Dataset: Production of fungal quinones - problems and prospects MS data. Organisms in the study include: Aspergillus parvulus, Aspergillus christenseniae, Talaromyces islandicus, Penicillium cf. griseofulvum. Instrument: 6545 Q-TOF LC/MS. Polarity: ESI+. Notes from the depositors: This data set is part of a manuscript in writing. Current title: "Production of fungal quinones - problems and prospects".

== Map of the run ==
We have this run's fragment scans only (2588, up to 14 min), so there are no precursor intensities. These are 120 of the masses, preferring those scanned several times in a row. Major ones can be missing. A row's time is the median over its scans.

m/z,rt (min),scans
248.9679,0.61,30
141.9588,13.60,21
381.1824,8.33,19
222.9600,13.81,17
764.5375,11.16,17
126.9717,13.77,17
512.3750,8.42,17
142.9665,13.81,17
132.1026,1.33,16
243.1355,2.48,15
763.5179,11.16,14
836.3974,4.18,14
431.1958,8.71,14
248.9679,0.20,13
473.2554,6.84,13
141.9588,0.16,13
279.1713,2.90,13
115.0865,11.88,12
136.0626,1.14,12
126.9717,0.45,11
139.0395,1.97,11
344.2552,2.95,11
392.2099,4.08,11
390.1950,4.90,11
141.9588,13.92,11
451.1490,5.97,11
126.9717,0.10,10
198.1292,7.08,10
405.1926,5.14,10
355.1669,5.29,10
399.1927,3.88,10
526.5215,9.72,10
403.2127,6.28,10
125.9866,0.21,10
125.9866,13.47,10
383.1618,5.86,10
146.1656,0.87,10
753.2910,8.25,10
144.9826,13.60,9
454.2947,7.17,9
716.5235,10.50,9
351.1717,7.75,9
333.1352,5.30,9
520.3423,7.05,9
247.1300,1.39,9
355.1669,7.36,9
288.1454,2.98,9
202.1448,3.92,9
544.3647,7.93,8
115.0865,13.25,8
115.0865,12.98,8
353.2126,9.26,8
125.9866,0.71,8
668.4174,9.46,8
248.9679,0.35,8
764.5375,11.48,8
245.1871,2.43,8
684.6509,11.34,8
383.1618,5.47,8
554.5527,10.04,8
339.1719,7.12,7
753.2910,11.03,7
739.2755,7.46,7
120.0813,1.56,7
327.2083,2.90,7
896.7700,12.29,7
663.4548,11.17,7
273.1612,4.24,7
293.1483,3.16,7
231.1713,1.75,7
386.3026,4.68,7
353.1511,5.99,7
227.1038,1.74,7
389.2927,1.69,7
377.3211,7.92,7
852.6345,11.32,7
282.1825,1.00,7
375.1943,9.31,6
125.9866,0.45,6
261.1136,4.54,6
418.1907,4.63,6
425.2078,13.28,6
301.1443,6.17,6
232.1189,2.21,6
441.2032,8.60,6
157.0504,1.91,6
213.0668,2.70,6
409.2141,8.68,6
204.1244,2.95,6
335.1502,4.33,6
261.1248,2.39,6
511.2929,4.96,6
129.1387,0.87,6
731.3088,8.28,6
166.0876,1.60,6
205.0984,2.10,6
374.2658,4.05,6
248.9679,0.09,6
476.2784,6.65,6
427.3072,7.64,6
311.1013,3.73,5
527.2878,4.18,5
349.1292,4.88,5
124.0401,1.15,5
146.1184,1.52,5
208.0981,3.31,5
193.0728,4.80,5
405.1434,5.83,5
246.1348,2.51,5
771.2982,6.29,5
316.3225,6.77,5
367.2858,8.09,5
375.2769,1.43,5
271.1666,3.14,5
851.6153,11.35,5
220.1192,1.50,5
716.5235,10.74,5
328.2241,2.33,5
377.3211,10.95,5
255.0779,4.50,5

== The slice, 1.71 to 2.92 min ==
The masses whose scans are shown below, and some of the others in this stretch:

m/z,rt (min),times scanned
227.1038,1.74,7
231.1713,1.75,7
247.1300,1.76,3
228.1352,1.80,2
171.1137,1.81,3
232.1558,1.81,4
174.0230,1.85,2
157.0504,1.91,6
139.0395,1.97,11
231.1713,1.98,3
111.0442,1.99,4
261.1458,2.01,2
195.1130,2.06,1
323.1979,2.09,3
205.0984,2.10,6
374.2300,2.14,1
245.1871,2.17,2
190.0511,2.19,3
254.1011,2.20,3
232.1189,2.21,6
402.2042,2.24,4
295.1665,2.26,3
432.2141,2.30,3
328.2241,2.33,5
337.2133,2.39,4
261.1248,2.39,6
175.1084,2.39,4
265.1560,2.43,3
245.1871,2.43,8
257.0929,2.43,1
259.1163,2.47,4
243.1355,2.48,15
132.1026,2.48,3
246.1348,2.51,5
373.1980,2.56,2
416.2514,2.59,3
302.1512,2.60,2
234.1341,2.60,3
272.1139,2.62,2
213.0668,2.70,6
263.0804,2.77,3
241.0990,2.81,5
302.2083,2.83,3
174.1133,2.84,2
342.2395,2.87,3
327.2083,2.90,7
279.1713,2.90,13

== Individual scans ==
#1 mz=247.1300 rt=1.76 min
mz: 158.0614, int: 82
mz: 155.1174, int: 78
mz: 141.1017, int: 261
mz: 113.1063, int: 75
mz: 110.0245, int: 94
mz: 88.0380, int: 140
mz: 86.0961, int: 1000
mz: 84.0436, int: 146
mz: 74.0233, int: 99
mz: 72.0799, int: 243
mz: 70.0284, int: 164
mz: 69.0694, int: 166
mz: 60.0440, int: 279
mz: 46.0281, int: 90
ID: Ion C10H19N2O5+, likely [M+H]+ of C10H18N2O5; structure open.
Peaks:
  46.0281 = CH4NO+
  60.0440 = C2H6NO+
  69.0694 = C5H9+
  70.0284 = C3H4NO+
  72.0799 = C4H10N+
  74.0233 = C2H4NO2+
  84.0436 = C4H6NO+
  86.0961 = C5H12N+
  113.1063 = C6H13N2+
  141.1017 = C7H13N2O+
  155.1174 = C8H15N2O+ (loss of C2H4O4)
Possible structures for C10H18N2O5 [M+H]+ (probability):
  Asp-Ile, CCC(C)C(NC(=O)C(N)CC(=O)O)C(=O)O (0.07)
  aspartylleucine, CC(C)CC(NC(=O)C(N)CC(=O)O)C(=O)O (0.05)
  beta-Asp-Ile, CCC(C)C(NC(=O)CC(N)C(=O)O)C(=O)O (0.05)
  something else (0.83)

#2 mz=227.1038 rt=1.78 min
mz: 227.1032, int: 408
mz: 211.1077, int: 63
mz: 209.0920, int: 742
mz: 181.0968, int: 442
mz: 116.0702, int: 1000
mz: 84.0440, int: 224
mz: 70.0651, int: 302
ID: Level 2: PyroGlu-Pro | C10H14N2O4 | [M+H]+ | O=C1CCC(C(=O)N2CCCC2C(=O)O)N1.
Peaks:
  70.0651 = C4H8N+ pyrrolinium (proline/pyrrolidine immonium)
  84.0440 = C4H6NO+
  116.0702 = C5H10NO2+
  181.0968 = C9H13N2O2+ (loss of CH2O2)
  209.0920 = C10H13N2O3+ (loss of H2O)
  227.1032 = C10H15N2O4+ (precursor)

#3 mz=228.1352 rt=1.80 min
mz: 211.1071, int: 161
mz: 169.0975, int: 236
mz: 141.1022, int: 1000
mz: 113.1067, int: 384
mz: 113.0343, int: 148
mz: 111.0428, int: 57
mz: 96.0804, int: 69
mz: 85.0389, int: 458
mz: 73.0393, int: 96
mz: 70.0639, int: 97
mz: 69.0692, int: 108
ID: Ion C10H18N3O3+, likely [M+H]+ of C10H17N3O3; structure open. Class: Carboxylic acids and derivatives.
Peaks:
  69.0692 = C5H9+
  73.0393 = C2H5N2O+
  85.0389 = C3H5N2O+
  96.0804 = C6H10N+
  113.0343 = C4H5N2O2+
  113.1067 = C6H13N2+
  141.1022 = C7H13N2O+ (loss of C3H5NO2)
  169.0975 = C8H13N2O2+ (loss of C2H5NO)
  211.1071 = C10H15N2O3+ (loss of NH3)
Possible structures for C10H17N3O3 [M+H]+ (probability):
  Cordycedipeptide A, CCC(C)C1NC(=O)C(CC(N)=O)NC1=O (0.38)
  CC(C)CC1NC(=O)C(CC(N)=O)NC1=O (0.18)
  something else (0.44)

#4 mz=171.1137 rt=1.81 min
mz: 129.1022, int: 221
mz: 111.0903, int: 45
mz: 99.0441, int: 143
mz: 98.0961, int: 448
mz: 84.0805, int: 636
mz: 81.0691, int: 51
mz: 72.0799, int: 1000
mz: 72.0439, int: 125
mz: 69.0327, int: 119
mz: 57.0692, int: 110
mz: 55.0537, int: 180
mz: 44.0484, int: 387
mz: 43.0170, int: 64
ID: The ion is C8H15N2O2+. Class: Carboxylic acids and derivatives.
Peaks:
  43.0170 = C2H3O+
  44.0484 = C2H6N+
  55.0537 = C4H7+
  57.0692 = C4H9+
  69.0327 = C4H5O+
  72.0439 = C3H6NO+ (loss of C5H9NO)
  72.0799 = C4H10N+ (loss of C4H5NO2)
  81.0691 = C6H9+ (loss of C2H6N2O2)
  84.0805 = C5H10N+ (loss of C3H5NO2)
  98.0961 = C6H12N+ (loss of C2H3NO2)
  99.0441 = C5H7O2+ (loss of C3H8N2)
  129.1022 = C6H13N2O+ (loss of C2H2O)

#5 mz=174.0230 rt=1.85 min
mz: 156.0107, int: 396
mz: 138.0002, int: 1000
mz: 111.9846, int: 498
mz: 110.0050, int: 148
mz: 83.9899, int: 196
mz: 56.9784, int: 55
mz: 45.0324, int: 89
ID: [M+H]+ of C6H7NO3S, probably 2-(1-hydroxyethyl)-1,3-thiazole-4-carboxylic acid, CC(O)c1nc(C(=O)O)cs1.
Peaks:
  45.0324 = C2H5O+
  56.9784 = C2HS+
  83.9899 = C3H2NS+ (loss of C3H6O3)
  110.0050 = C5H4NS+ (loss of CH2O2 + H2O)
  111.9846 = C4H2NOS+ (loss of C2H6O2)
  138.0002 = C6H4NOS+ (loss of 2 H2O)
  156.0107 = C6H6NO2S+ (loss of H2O)
Possible structures for C6H7NO3S [M+H]+ (probability):
  2-(1-hydroxyethyl)-1,3-thiazole-4-carboxylic acid, CC(O)c1nc(C(=O)O)cs1 (0.77)
  something else (0.23)

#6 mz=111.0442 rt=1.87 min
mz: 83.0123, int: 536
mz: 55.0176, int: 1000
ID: Best ion formula, uncertain: C6H7O2+.
Peaks:
  55.0176 = C3H3O+ (loss of C3H4O)
  83.0123 = C4H3O2+ (loss of C2H4)

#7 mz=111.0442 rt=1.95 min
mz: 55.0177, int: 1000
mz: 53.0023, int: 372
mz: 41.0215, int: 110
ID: Best ion formula, uncertain: C6H7O2+.
Peaks:
  53.0023 = C3HO+ (loss of C3H6O)
  55.0177 = C3H3O+ (loss of C3H4O)
Possible structures for C6H6O2 [M+H]+ (probability):
  2-Acetylfuran, CC(=O)c1ccco1 (0.17)
  something else (0.83)

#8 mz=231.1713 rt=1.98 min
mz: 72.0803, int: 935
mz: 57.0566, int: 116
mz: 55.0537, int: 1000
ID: Tentatively Valylleucine, CC(C)CC(NC(=O)C(N)C(C)C)C(=O)O or a related isomer (C11H22N2O3, [M+H]+). Class: Carboxylic acids and derivatives.
Peaks:
  55.0537 = C4H7+
  72.0803 = C4H10N+

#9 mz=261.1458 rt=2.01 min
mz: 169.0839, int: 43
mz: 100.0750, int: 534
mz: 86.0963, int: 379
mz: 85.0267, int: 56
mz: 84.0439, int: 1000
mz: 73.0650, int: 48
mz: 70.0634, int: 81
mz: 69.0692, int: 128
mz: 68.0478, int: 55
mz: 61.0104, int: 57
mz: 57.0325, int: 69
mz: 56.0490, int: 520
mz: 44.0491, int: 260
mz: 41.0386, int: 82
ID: Ion C11H21N2O5+, likely [M+H]+ of C11H20N2O5; structure open.
Peaks:
  41.0386 = C3H5+
  44.0491 = C2H6N+
  56.0490 = C3H6N+
  57.0325 = C3H5O+
  69.0692 = C5H9+
  73.0650 = C4H9O+
  84.0439 = C4H6NO+
  86.0963 = C5H12N+
  100.0750 = C5H10NO+
Possible structures for C11H20N2O5 [M+H]+ (probability):
  gamma-Glu-Ile, CCC(C)C(NC(=O)CCC(N)C(=O)O)C(=O)O (0.09)
  2-[[(4S)-4-amino-4-carboxybutanoyl]amino]hexanoic acid, CCCCC(NC(=O)CCC(N)C(=O)O)C(=O)O (0.04)
  Glu-Leu, CC(C)CC(NC(=O)C(N)CCC(=O)O)C(=O)O (0.03)
  something else (0.84)

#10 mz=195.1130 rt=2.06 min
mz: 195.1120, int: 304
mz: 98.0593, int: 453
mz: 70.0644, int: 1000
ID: Tentatively O=C1C2CCCN2C(=O)C2CCCN12 or a related isomer (C10H14N2O2, [M+H]+).
Peaks:
  70.0644 = C4H8N+
  98.0593 = C5H8NO+ (loss of C5H7NO)
  195.1120 = C10H15N2O2+ (precursor)

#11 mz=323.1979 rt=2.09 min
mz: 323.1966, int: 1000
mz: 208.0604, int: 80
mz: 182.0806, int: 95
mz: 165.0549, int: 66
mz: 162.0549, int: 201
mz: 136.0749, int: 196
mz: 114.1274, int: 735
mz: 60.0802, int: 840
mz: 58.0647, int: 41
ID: Best ion formula, uncertain: C17H27N2O4+.
Peaks:
  58.0647 = C3H8N+
  60.0802 = C3H10N+
  114.1274 = C7H16N+
  136.0749 = C8H10NO+
  162.0549 = C9H8NO2+
  165.0549 = C9H9O3+
  182.0806 = C9H12NO3+
  208.0604 = C10H10NO4+
  323.1966 = C17H27N2O4+ (precursor)

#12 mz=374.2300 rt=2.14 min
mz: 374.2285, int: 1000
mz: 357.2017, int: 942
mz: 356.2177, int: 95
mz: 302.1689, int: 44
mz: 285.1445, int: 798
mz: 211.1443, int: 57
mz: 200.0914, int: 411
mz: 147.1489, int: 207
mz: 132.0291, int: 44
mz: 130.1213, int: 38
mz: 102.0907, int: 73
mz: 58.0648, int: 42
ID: Best ion formula, uncertain: C17H32N3O6+.
Peaks:
  58.0648 = C3H8N+
  102.0907 = C5H12NO+
  130.1213 = C7H16NO+
  132.0291 = C4H6NO4+
  147.1489 = C7H19N2O+
  200.0914 = C9H14NO4+
  211.1443 = C11H19N2O2+
  285.1445 = C13H21N2O5+ (loss of C4H11NO)
  302.1689 = C13H24N3O5+ (loss of C4H8O)
  356.2177 = C17H30N3O5+ (loss of H2O)
  357.2017 = C17H29N2O6+ (loss of NH3)
  374.2285 = C17H32N3O6+ (precursor)

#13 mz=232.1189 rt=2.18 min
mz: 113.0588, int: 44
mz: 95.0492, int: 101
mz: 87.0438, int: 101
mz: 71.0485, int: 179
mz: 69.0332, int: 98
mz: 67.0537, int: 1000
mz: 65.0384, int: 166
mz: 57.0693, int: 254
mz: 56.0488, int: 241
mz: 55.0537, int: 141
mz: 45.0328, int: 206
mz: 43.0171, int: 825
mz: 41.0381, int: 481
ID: Ion C10H18NO5+, likely [M+H]+ of C10H17NO5; structure open.
Peaks:
  41.0381 = C3H5+
  43.0171 = C2H3O+
  45.0328 = C2H5O+
  55.0537 = C4H7+
  56.0488 = C3H6N+
  57.0693 = C4H9+
  65.0384 = C5H5+
  67.0537 = C5H7+
  69.0332 = C4H5O+
  71.0485 = C4H7O+
  87.0438 = C4H7O2+
  95.0492 = C6H7O+
  113.0588 = C6H9O2+
Possible structures for C10H17NO5 [M+H]+ (probability):
  CC(=CC(=O)N(O)CCCC(=O)O)CCO (in silico) (0.15)
  something else (0.85)

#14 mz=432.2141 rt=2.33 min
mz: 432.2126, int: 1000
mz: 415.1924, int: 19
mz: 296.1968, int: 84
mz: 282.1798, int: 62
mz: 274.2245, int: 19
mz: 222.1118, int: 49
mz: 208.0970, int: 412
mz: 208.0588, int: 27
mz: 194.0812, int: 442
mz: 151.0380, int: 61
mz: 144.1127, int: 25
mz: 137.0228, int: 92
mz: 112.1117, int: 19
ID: The ion is C22H30N3O6+. Class: Benzene and substituted derivatives.
Peaks:
  112.1117 = C7H14N+
  137.0228 = C7H5O3+
  144.1127 = C6H14N3O+
  151.0380 = C8H7O3+
  194.0812 = C10H12NO3+
  208.0588 = C10H10NO4+
  208.0970 = C11H14NO3+
  222.1118 = C12H16NO3+
  282.1798 = C14H24N3O3+
  296.1968 = C15H26N3O3+
  432.2126 = C22H30N3O6+ (precursor)

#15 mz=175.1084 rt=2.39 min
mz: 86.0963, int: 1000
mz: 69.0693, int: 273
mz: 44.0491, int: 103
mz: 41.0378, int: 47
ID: Ion C7H15N2O3+, likely [M+H]+ of C7H14N2O3; structure open. Class: Carboxylic acids and derivatives.
Peaks:
  41.0378 = C3H5+
  44.0491 = C2H6N+
  69.0693 = C5H9+
  86.0963 = C5H12N+ (loss of C2H3NO3)
Possible structures for C7H14N2O3 [M+H]+ (probability):
  CC(C)CC(NC(N)=O)C(=O)O (0.26)
  CC(C)CC(N)C(=O)NC(=O)O (in silico) (0.05)
  something else (0.69)

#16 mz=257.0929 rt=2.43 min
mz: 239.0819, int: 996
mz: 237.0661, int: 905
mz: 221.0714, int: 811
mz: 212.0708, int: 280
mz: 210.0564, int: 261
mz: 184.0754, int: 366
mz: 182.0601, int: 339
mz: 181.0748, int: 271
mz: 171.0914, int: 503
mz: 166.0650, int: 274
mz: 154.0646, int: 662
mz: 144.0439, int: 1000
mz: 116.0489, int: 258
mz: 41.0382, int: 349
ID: Formula C14H12N2O3 ([M+H]+), rings plus double bonds: 10. No structure assigned.
Peaks:
  41.0382 = C3H5+
  116.0489 = C8H6N+
  144.0439 = C9H6NO+
  154.0646 = C11H8N+
  166.0650 = C12H8N+ (loss of C2H5NO3)
  171.0914 = C11H11N2+ (loss of C3H2O3)
  181.0748 = C12H9N2+ (loss of C2H4O3)
  182.0601 = C12H8NO+ (loss of C2H5NO2)
  184.0754 = C12H10NO+ (loss of C2H3NO2)
  212.0708 = C13H10NO2+ (loss of CH3NO)
  221.0714 = C14H9N2O+ (loss of 2 H2O)
  239.0819 = C14H11N2O2+ (loss of H2O)

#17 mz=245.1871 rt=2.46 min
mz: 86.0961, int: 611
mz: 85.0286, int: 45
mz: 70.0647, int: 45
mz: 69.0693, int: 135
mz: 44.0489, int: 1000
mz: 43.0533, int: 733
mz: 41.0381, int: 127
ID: [M+H]+ of Leucylleucine (C12H24N2O3); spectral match. CC(C)CC(N)C(O)=NC(CC(C)C)C(=O)O No standard was run, so an isomer is possible. Class: Organic acids and derivatives / Carboxylic acids and derivatives.
Peaks:
  41.0381 = C3H5+
  43.0533 = C3H7+
  44.0489 = C2H6N+
  69.0693 = C5H9+
  86.0961 = C5H12N+

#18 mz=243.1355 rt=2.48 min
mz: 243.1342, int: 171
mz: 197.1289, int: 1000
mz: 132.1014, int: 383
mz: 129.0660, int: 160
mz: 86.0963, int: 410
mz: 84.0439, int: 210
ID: Ion C11H19N2O4+, likely [M+H]+ of C11H18N2O4; structure open.
Peaks:
  84.0439 = C4H6NO+
  86.0963 = C5H12N+
  129.0660 = C5H9N2O2+
  132.1014 = C6H14NO2+
  197.1289 = C10H17N2O2+ (loss of CH2O2)
  243.1342 = C11H19N2O4+ (precursor)
Possible structures for C11H18N2O4 [M+H]+ (probability):
  3-(5-butan-2-yl-3,6-dioxopiperazin-2-yl)propanoic acid, CCC(C)C1NC(=O)C(CCC(=O)O)NC1=O (0.07)
  PyroglutamylIsoleucine, CCC(C)C(NC(=O)C1CCC(=O)N1)C(=O)O (0.06)
  Pyroglutamylleucine, CC(C)CC(NC(=O)C1CCC(=O)N1)C(=O)O (0.05)
  something else (0.82)

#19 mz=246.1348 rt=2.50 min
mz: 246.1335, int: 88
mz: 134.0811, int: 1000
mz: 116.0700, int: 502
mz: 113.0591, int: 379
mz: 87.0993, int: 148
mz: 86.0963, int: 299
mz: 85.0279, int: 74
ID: Ion C11H20NO5+, likely [M+H]+ of C11H19NO5; structure open.
Peaks:
  85.0279 = C4H5O2+
  86.0963 = C5H12N+
  113.0591 = C6H9O2+
  116.0700 = C5H10NO2+
  134.0811 = C5H12NO3+
  246.1335 = C11H20NO5+ (precursor)

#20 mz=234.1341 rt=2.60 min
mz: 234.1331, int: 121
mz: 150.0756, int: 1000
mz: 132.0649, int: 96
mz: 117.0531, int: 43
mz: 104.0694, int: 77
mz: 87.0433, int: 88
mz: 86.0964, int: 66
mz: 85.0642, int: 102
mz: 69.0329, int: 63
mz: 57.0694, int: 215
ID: Ion C10H20NO5+, likely [M+H]+ of C10H19NO5; structure open.
Peaks:
  57.0694 = C4H9+
  69.0329 = C4H5O+
  85.0642 = C5H9O+
  86.0964 = C5H12N+
  87.0433 = C4H7O2+
  104.0694 = C4H10NO2+
  132.0649 = C5H10NO3+
  150.0756 = C5H12NO4+ (loss of C5H8O)
  234.1331 = C10H20NO5+ (precursor)

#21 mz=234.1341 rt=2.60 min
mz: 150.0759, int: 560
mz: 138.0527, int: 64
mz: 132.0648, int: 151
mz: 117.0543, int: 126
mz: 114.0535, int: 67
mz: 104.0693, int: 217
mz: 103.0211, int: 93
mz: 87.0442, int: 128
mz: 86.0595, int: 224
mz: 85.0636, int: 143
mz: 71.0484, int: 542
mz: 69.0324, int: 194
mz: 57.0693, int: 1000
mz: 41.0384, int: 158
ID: Ion C10H20NO5+, likely [M+H]+ of C10H19NO5; structure open.
Peaks:
  41.0384 = C3H5+
  57.0693 = C4H9+
  69.0324 = C4H5O+
  71.0484 = C4H7O+
  85.0636 = C5H9O+
  86.0595 = C4H8NO+
  87.0442 = C4H7O2+
  117.0543 = C5H9O3+
  132.0648 = C5H10NO3+
  150.0759 = C5H12NO4+ (loss of C5H8O)

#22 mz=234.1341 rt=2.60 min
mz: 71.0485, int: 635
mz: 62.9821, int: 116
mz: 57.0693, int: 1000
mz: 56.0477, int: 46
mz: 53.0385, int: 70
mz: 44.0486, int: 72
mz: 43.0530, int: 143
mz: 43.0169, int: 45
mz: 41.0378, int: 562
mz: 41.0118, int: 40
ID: The ion is C10H20NO5+.
Peaks:
  41.0378 = C3H5+
  43.0169 = C2H3O+
  44.0486 = C2H6N+
  53.0385 = C4H5+
  57.0693 = C4H9+
  71.0485 = C4H7O+

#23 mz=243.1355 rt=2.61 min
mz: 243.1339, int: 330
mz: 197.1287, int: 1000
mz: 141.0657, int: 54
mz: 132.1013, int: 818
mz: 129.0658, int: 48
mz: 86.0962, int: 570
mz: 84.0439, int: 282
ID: Ion C11H19N2O4+, likely [M+H]+ of C11H18N2O4; structure open. Class: Carboxylic acids and derivatives.
Peaks:
  84.0439 = C4H6NO+
  86.0962 = C5H12N+
  129.0658 = C5H9N2O2+
  132.1013 = C6H14NO2+
  141.0657 = C6H9N2O2+
  197.1287 = C10H17N2O2+ (loss of CH2O2)
  243.1339 = C11H19N2O4+ (precursor)
Possible structures for C11H18N2O4 [M+H]+ (probability):
  3-(5-butan-2-yl-3,6-dioxopiperazin-2-yl)propanoic acid, CCC(C)C1NC(=O)C(CCC(=O)O)NC1=O (0.07)
  PyroglutamylIsoleucine, CCC(C)C(NC(=O)C1CCC(=O)N1)C(=O)O (0.06)
  Pyroglutamylleucine, CC(C)CC(NC(=O)C1CCC(=O)N1)C(=O)O (0.05)
  something else (0.82)

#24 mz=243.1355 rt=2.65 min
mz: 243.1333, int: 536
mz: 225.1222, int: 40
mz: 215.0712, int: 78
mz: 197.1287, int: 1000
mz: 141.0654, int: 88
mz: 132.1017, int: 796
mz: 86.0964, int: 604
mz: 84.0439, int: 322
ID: Ion C11H19N2O4+, likely [M+H]+ of C11H18N2O4; structure open. Class: Carboxylic acids and derivatives.
Peaks:
  84.0439 = C4H6NO+
  86.0964 = C5H12N+
  132.1017 = C6H14NO2+
  141.0654 = C6H9N2O2+
  197.1287 = C10H17N2O2+ (loss of CH2O2)
  225.1222 = C11H17N2O3+ (loss of H2O)
  243.1333 = C11H19N2O4+ (precursor)
Possible structures for C11H18N2O4 [M+H]+ (probability):
  3-(5-butan-2-yl-3,6-dioxopiperazin-2-yl)propanoic acid, CCC(C)C1NC(=O)C(CCC(=O)O)NC1=O (0.07)
  PyroglutamylIsoleucine, CCC(C)C(NC(=O)C1CCC(=O)N1)C(=O)O (0.06)
  Pyroglutamylleucine, CC(C)CC(NC(=O)C1CCC(=O)N1)C(=O)O (0.05)
  something else (0.82)

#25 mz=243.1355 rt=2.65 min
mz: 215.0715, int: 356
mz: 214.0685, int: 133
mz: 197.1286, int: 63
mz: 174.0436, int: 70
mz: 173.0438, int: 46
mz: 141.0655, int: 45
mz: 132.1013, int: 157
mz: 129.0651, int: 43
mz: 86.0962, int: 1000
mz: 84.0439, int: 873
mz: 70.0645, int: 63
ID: The ion is C11H19N2O4+. Class: Carboxylic acids and derivatives.
Peaks:
  70.0645 = C4H8N+
  84.0439 = C4H6NO+
  86.0962 = C5H12N+
  129.0651 = C5H9N2O2+
  132.1013 = C6H14NO2+
  141.0655 = C6H9N2O2+
  197.1286 = C10H17N2O2+ (loss of CH2O2)

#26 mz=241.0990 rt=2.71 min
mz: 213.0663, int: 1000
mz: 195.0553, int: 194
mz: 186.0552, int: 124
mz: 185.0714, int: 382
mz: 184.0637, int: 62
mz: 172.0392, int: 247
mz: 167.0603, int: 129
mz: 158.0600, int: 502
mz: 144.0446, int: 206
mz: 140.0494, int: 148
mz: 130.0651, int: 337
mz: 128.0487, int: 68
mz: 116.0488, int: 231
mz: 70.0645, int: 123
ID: Ion C14H13N2O2+, likely [M+H]+ of C14H12N2O2; structure open.
Peaks:
  70.0645 = C4H8N+
  116.0488 = C8H6N+
  128.0487 = C9H6N+
  130.0651 = C9H8N+
  140.0494 = C10H6N+
  144.0446 = C9H6NO+ (loss of C5H7NO)
  158.0600 = C10H8NO+ (loss of C4H5NO)
  167.0603 = C11H7N2+ (loss of C3H6O2)
  172.0392 = C10H6NO2+ (loss of C4H7N)
  185.0714 = C11H9N2O+ (loss of C3H4O)
  186.0552 = C11H8NO2+ (loss of C3H5N)
  195.0553 = C12H7N2O+ (loss of C2H6O)
  213.0663 = C12H9N2O2+ (loss of C2H4)

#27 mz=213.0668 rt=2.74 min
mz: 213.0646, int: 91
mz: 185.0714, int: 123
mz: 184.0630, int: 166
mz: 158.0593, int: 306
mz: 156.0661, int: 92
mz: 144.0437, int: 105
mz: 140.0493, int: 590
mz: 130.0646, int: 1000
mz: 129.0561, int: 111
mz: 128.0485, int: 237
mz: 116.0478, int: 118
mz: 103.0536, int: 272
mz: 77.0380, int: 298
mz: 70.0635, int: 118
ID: The ion is C12H9N2O2+.
Peaks:
  77.0380 = C6H5+
  103.0536 = C8H7+
  128.0485 = C9H6N+ (loss of C3H3NO2)
  129.0561 = C9H7N+•
  130.0646 = C9H8N+ (loss of C3HNO2)
  140.0493 = C10H6N+ (loss of C2H3NO2)
  144.0437 = C9H6NO+ (loss of C3H3NO)
  158.0593 = C10H8NO+ (loss of C2HNO)
  184.0630 = C11H8N2O+•
  185.0714 = C11H9N2O+ (loss of CO)
  213.0646 = C12H9N2O2+ (precursor)

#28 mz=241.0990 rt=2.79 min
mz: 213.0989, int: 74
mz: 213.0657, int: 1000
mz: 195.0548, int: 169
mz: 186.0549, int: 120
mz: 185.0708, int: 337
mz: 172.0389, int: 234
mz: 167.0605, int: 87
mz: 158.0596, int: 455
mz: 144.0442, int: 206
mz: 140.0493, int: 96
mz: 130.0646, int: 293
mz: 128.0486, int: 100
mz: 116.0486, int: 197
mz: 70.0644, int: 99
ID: Ion C14H13N2O2+, likely [M+H]+ of C14H12N2O2; structure open.
Peaks:
  70.0644 = C4H8N+
  116.0486 = C8H6N+
  128.0486 = C9H6N+
  130.0646 = C9H8N+
  140.0493 = C10H6N+
  144.0442 = C9H6NO+ (loss of C5H7NO)
  158.0596 = C10H8NO+ (loss of C4H5NO)
  167.0605 = C11H7N2+ (loss of C3H6O2)
  172.0389 = C10H6NO2+ (loss of C4H7N)
  185.0708 = C11H9N2O+ (loss of C3H4O)
  186.0549 = C11H8NO2+ (loss of C3H5N)
  195.0548 = C12H7N2O+ (loss of C2H6O)
  213.0657 = C12H9N2O2+ (loss of C2H4)

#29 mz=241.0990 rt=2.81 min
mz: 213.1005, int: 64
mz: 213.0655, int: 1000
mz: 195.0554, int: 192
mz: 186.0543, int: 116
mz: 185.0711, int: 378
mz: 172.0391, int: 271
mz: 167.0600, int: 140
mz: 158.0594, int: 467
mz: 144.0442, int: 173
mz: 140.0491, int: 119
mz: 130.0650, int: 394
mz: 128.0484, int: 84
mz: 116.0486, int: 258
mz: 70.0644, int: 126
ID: Ion C14H13N2O2+, likely [M+H]+ of C14H12N2O2; structure open.
Peaks:
  70.0644 = C4H8N+
  116.0486 = C8H6N+
  128.0484 = C9H6N+
  130.0650 = C9H8N+
  140.0491 = C10H6N+
  144.0442 = C9H6NO+ (loss of C5H7NO)
  158.0594 = C10H8NO+ (loss of C4H5NO)
  167.0600 = C11H7N2+ (loss of C3H6O2)
  172.0391 = C10H6NO2+ (loss of C4H7N)
  185.0711 = C11H9N2O+ (loss of C3H4O)
  186.0543 = C11H8NO2+ (loss of C3H5N)
  195.0554 = C12H7N2O+ (loss of C2H6O)
  213.0655 = C12H9N2O2+ (loss of C2H4)
  213.1005 = C13H13N2O+ (loss of CO)

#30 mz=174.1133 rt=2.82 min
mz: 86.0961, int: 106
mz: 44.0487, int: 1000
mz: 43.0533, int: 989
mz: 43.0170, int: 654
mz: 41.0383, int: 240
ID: [M+H]+ of N-acetyl-l-leucine (C8H15NO3); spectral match. CC(=O)NC(CC(C)C)C(=O)O Isomers are not excluded. Class: Organic acids and derivatives > Carboxylic acids and derivatives.
Peaks:
  41.0383 = C3H5+
  43.0170 = C2H3O+
  43.0533 = C3H7+
  44.0487 = C2H6N+
  86.0961 = C5H12N+ (loss of C3H4O3)

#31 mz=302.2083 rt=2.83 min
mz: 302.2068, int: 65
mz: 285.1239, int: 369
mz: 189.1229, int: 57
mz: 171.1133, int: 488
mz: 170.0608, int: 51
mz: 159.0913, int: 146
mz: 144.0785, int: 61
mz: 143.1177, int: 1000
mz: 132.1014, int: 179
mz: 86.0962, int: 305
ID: Ion C14H28N3O4+, likely [M+H]+ of C14H27N3O4; structure open.
Peaks:
  86.0962 = C5H12N+
  132.1014 = C6H14NO2+
  143.1177 = C7H15N2O+
  159.0913 = C10H11N2+
  171.1133 = C8H15N2O2+
  189.1229 = C8H17N2O3+
  302.2068 = C14H28N3O4+ (precursor)
Possible structures for C14H27N3O4 [M+H]+ (probability):
  Gly-Leu-Leu, CC(C)CC(NC(=O)C(CC(C)C)NC(=O)CN)C(=O)O (0.07)
  Gly-Leu-Ile, CCC(C)C(NC(=O)C(CC(C)C)NC(=O)CN)C(=O)O (0.06)
  CC(C)CC(N)C(=O)NCC(=O)NC(CC(C)C)C(=O)O (0.05)
  something else (0.82)

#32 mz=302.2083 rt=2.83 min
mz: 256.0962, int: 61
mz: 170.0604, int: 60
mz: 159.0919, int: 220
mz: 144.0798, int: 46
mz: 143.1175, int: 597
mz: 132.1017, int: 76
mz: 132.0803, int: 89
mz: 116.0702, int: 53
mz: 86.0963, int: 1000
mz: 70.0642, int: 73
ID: Ion C14H28N3O4+, likely [M+H]+ of C14H27N3O4; structure open.
Peaks:
  70.0642 = C4H8N+
  86.0963 = C5H12N+
  116.0702 = C5H10NO2+
  132.0803 = C9H10N+
  132.1017 = C6H14NO2+
  143.1175 = C7H15N2O+
  144.0798 = C10H10N+
  159.0919 = C10H11N2+
Possible structures for C14H27N3O4 [M+H]+ (probability):
  CC(C)CC(N)C(=O)NCC(=O)NC(CC(C)C)C(=O)O (0.13)
  Leu-Gly-Ile, CCC(C)C(NC(=O)CNC(=O)C(N)CC(C)C)C(=O)O (0.08)
  Ile-Gly-Leu, CCC(C)C(N)C(=O)NCC(=O)NC(CC(C)C)C(=O)O (0.07)
  Ile-Gly-Ile, CCC(C)C(N)C(=O)NCC(=O)NC(C(=O)O)C(C)CC (0.05)
  something else (0.67)

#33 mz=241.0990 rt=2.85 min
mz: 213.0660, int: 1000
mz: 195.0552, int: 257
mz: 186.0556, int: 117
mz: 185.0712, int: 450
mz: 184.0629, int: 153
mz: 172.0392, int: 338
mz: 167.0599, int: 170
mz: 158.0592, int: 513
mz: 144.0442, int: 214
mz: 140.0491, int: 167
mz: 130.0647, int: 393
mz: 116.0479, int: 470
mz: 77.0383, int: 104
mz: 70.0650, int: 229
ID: Ion C14H13N2O2+, likely [M+H]+ of C14H12N2O2; structure open.
Peaks:
  70.0650 = C4H8N+
  77.0383 = C6H5+
  130.0647 = C9H8N+
  140.0491 = C10H6N+
  144.0442 = C9H6NO+ (loss of C5H7NO)
  158.0592 = C10H8NO+ (loss of C4H5NO)
  167.0599 = C11H7N2+ (loss of C3H6O2)
  172.0392 = C10H6NO2+ (loss of C4H7N)
  184.0629 = C11H8N2O+•
  185.0712 = C11H9N2O+ (loss of C3H4O)
  195.0552 = C12H7N2O+ (loss of C2H6O)
  213.0660 = C12H9N2O2+ (loss of C2H4)

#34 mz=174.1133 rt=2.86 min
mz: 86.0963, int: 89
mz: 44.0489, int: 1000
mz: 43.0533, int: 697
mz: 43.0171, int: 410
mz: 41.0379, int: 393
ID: [M+H]+, C8H15NO3, CC(=O)NC(CC(C)C)C(=O)O, N-acetyl-l-leucine [level 2] No standard was run, so an isomer is possible. Compound class: Carboxylic acids and derivatives.
Peaks:
  41.0379 = C3H5+
  43.0171 = C2H3O+
  43.0533 = C3H7+
  44.0489 = C2H6N+
  86.0963 = C5H12N+ (loss of C3H4O3)

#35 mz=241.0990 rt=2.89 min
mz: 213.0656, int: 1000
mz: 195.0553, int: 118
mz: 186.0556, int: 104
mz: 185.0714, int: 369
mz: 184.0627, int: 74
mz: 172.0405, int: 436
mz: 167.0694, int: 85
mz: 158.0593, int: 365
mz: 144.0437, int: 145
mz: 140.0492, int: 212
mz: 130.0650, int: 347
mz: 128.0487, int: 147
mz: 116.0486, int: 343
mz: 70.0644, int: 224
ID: Ion C14H13N2O2+, likely [M+H]+ of C14H12N2O2; structure open.
Peaks:
  70.0644 = C4H8N+
  116.0486 = C8H6N+
  128.0487 = C9H6N+
  130.0650 = C9H8N+
  140.0492 = C10H6N+
  144.0437 = C9H6NO+ (loss of C5H7NO)
  158.0593 = C10H8NO+ (loss of C4H5NO)
  185.0714 = C11H9N2O+ (loss of C3H4O)
  195.0553 = C12H7N2O+ (loss of C2H6O)
  213.0656 = C12H9N2O2+ (loss of C2H4)

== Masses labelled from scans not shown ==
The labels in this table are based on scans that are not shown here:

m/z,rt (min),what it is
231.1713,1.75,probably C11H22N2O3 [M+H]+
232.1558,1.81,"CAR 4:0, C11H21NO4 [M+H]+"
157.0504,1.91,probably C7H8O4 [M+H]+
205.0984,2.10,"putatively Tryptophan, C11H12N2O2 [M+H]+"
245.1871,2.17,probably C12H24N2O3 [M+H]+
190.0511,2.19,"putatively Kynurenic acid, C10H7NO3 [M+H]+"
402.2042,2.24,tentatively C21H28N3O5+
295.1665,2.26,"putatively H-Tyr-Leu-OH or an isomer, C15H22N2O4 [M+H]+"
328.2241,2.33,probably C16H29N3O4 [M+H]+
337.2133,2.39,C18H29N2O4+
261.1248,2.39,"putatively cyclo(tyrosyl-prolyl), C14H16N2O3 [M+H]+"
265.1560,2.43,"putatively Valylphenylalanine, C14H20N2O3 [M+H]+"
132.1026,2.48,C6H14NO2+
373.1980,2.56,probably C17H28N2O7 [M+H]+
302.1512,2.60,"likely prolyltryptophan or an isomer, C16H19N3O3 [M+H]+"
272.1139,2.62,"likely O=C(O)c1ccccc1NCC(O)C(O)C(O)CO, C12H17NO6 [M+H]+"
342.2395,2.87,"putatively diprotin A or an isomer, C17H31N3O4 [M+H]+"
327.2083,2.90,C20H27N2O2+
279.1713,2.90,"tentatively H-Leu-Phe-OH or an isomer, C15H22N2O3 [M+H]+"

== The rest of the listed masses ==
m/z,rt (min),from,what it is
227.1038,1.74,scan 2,"putatively PyroGlu-Pro, C10H14N2O4 [M+H]+"
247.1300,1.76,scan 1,probably C10H18N2O5 [M+H]+
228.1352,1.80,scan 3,probably C10H17N3O3 [M+H]+
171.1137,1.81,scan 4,C8H15N2O2+
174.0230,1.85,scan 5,"likely 2-(1-hydroxyethyl)-1,3-thiazole-4-carboxylic acid, C6H7NO3S [M+H]+"
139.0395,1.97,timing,probably [M+H-H2O]+ of the molecule that gives 157.0504 (C7H8O4)
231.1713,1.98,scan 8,"tentatively Valylleucine or an isomer, C11H22N2O3 [M+H]+"
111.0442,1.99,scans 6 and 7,tentatively C6H7O2+
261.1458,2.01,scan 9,probably C11H20N2O5 [M+H]+
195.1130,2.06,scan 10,"tentatively O=C1C2CCCN2C(=O)C2CCCN12 or an isomer, C10H14N2O2 [M+H]+"
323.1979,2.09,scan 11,tentatively C17H27N2O4+
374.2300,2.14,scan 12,tentatively C17H32N3O6+
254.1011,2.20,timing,probably [M+Na]+ of the molecule that gives 232.1189 (C10H17NO5)
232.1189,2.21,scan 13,probably C10H17NO5 [M+H]+
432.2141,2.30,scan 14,C22H30N3O6+
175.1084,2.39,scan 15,probably C7H14N2O3 [M+H]+
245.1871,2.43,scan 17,"putatively Leucylleucine or an isomer, C12H24N2O3 [M+H]+"
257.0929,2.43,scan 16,probably C14H12N2O3 [M+H]+
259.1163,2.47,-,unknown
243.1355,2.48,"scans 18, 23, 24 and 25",probably C11H18N2O4 [M+H]+
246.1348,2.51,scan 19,probably C11H19NO5 [M+H]+
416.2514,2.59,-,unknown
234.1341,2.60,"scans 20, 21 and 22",probably C10H19NO5 [M+H]+
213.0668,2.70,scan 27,C12H9N2O2+
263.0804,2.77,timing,probably [M+Na]+ of the molecule that gives 241.0990 (C14H12N2O2)
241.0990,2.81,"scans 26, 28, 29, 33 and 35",probably C14H12N2O2 [M+H]+
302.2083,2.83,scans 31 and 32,probably C14H27N3O4 [M+H]+
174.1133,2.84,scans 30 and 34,"putatively N-acetyl-l-leucine or an isomer, C8H15NO3 [M+H]+"

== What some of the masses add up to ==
- At 1.91 min, 2 masses probably come from one molecule, C7H8O4: 157.0504 [M+H]+ and 139.0395 [M+H-H2O]+.
- At 2.21 min, 2 masses probably come from one molecule, C10H17NO5: 232.1189 [M+H]+ and 254.1011 [M+Na]+.
- At 2.81 min, 2 masses probably come from one molecule, C14H12N2O2: 241.0990 [M+H]+ and 263.0804 [M+Na]+.